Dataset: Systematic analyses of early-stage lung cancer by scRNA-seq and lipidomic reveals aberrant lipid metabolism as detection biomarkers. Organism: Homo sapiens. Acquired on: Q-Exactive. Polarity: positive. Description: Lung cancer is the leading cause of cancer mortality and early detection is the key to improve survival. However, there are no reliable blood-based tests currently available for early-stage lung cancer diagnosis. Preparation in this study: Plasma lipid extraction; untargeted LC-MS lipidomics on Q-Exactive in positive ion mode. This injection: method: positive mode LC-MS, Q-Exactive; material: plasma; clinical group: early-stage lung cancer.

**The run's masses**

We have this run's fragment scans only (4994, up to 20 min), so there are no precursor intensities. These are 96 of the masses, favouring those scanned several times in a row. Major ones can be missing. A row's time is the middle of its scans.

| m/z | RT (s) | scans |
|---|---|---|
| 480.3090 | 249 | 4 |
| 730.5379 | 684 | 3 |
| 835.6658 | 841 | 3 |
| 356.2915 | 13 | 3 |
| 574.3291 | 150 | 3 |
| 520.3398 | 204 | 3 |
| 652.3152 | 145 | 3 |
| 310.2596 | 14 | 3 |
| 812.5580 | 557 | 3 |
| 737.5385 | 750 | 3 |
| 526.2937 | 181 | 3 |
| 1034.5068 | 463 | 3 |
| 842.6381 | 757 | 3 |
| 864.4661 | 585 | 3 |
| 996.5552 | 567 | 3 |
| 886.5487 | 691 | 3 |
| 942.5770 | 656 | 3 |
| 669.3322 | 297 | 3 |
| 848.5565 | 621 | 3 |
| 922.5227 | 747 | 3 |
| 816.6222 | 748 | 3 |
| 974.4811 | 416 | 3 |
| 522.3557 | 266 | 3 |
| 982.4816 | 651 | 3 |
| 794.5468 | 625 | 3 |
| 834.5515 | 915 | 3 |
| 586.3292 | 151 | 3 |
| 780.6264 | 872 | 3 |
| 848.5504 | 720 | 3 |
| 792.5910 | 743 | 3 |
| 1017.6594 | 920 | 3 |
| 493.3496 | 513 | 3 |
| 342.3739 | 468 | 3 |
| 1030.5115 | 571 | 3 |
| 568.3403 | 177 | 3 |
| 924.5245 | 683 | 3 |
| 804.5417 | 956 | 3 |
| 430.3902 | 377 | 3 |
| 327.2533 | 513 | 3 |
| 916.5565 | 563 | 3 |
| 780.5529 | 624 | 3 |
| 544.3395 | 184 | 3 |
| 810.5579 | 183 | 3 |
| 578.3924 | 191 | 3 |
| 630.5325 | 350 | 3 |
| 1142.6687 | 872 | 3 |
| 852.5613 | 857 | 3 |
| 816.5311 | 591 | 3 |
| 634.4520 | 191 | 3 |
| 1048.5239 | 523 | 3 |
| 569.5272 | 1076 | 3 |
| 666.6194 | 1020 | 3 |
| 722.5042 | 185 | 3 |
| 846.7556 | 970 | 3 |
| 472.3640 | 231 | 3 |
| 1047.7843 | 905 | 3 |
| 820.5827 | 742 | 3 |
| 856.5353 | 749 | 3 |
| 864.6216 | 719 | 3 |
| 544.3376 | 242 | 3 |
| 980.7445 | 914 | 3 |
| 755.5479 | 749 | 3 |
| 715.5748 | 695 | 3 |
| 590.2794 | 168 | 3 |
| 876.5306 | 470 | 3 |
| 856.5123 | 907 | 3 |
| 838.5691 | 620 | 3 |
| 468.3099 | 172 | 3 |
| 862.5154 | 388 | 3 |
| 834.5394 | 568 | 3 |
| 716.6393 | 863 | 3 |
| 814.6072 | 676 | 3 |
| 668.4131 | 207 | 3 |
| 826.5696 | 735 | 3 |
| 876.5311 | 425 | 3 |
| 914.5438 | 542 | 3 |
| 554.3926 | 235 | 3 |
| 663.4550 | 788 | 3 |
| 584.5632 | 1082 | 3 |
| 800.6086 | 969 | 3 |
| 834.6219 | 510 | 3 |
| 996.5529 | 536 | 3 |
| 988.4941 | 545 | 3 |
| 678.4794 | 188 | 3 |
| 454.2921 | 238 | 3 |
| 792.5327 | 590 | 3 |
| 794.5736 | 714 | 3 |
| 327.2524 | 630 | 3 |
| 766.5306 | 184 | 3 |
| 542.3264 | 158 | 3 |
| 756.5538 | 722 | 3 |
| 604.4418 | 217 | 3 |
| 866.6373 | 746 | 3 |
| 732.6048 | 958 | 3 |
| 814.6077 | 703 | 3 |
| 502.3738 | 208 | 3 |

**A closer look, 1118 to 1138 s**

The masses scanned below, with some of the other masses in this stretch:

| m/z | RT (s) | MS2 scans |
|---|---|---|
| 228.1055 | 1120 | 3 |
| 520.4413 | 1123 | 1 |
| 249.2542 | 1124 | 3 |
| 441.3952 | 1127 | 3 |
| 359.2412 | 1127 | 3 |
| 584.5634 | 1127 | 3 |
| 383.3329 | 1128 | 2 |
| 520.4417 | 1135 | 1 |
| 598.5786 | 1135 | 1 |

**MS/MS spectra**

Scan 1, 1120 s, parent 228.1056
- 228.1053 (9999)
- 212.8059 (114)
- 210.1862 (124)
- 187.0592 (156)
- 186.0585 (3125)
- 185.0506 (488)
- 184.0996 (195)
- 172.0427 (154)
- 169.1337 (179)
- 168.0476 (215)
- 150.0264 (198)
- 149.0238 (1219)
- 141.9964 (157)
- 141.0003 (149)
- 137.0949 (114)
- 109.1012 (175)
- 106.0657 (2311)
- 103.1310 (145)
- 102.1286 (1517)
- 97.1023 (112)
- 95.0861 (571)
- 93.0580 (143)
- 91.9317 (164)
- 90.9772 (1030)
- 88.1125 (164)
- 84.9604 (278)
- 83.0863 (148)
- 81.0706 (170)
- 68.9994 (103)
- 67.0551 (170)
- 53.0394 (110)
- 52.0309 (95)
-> Best ion formula, uncertain: C11H18NO2S+. This spectrum alone may not be enough to confirm it.
Annotated peaks:
67.0551: C5H7+ loss of C6H11NO2S
81.0706: C6H9+ loss of C5H9NO2S
83.0863: C6H11+ loss of C5H7NO2S
88.1125: C5H14N+ loss of C6H4O2S
95.0861: C7H11+ loss of C4H7NO2S
106.0657: C7H8N+ loss of C4H10O2S
109.1012: C8H13+ loss of C3H5NO2S
141.0003: C6H5O2S+ loss of C5H13N
141.9964: C5H4NO2S+ loss of C6H14
168.0476: C8H10NOS+ loss of C3H8O
172.0427: C7H10NO2S+ loss of C4H8
186.0585: C8H12NO2S+ loss of C3H6
228.1053: C11H18NO2S+ precursor

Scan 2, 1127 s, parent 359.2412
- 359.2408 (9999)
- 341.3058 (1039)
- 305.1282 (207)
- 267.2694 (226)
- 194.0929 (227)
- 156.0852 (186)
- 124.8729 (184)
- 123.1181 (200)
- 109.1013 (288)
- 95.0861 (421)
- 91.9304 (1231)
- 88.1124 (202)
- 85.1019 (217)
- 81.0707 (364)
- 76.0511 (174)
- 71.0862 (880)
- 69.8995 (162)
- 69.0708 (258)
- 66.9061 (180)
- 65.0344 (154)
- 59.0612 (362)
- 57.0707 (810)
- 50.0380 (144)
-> Composition C17H36NaO6+; not identified further. Another ion of the same compound would help confirm this.

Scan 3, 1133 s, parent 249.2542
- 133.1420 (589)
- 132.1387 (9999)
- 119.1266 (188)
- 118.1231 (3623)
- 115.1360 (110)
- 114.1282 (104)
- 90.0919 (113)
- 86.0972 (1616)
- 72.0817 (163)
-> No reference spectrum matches. No confident formula. Small ions: 132.1387 C7H18NO+, 118.1231 C6H16NO+.

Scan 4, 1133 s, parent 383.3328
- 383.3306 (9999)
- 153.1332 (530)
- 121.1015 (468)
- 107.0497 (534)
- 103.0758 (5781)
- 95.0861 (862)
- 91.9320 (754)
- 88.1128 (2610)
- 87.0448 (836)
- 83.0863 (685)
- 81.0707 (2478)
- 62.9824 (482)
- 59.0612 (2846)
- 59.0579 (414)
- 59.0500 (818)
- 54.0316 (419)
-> Best ion formula, uncertain: C27H43O+. This spectrum alone may not be enough to confirm it.

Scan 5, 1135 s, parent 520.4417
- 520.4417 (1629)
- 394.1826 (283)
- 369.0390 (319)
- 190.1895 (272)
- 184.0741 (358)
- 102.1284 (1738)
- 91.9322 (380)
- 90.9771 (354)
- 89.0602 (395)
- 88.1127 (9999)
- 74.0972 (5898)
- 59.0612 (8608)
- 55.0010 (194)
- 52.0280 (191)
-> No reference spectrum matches. No confident formula. Small ions: 102.1284 C6H16N+, 88.1127 C5H14N+, 74.0972 C4H12N+, 59.0612 C2H7N2+.

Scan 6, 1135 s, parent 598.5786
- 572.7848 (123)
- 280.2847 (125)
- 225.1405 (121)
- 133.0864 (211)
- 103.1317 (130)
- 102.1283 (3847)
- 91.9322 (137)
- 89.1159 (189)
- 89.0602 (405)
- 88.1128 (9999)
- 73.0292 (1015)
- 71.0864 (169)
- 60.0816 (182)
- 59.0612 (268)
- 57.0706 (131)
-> Best ion formula, uncertain: C37H76NO4+.
Annotated peaks:
73.0292: C3H5O2+

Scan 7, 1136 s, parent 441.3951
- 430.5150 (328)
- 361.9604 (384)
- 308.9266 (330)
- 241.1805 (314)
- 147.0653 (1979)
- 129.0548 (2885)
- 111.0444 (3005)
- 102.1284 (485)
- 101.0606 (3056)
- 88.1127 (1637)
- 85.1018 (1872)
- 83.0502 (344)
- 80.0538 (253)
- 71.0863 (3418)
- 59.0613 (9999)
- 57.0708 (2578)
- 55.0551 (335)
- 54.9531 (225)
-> C27H53O4+; most likely C27H52O4 as [M+H]+. No structure assigned.
Annotated peaks:
57.0708: C4H9+
71.0863: C5H11+
85.1018: C6H13+
101.0606: C5H9O2+
111.0444: C6H7O2+
129.0548: C6H9O3+
147.0653: C6H11O4+
Structure candidates for C27H52O4 [M+H]+, most likely first:
CCCCCCCCCCCCCOC(=O)CCCCC(=O)OCCCCCCCC (in silico) (0.14)
other (0.86)

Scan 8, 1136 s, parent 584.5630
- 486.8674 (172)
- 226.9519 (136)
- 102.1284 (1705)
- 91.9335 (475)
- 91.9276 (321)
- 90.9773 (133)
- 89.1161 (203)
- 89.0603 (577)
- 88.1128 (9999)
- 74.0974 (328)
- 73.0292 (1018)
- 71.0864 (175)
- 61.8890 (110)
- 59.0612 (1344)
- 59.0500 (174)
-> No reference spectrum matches. Formula candidates: C36H74NO4+, score 0.68. Small ions: 102.1284 C6H16N+, 89.0603 C4H9O2+, 88.1128 C5H14N+, 73.0292 C3H5O2+.

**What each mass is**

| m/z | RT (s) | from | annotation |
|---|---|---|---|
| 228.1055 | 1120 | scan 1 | tentatively C11H18NO2S+ |
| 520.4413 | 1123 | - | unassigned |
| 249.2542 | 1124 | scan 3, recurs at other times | unassigned (perhaps background, or a peak's tail) |
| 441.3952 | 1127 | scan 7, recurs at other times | probably C27H52O4 [M+H]+ (perhaps background, or a peak's tail) |
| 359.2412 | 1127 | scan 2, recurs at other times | probably C17H36NaO6+ (perhaps background, or a peak's tail) |
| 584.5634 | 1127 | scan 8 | unassigned |
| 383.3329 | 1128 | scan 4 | tentatively C27H43O+ |
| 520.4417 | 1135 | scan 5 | unassigned |
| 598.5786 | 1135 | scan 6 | tentatively C37H76NO4+ |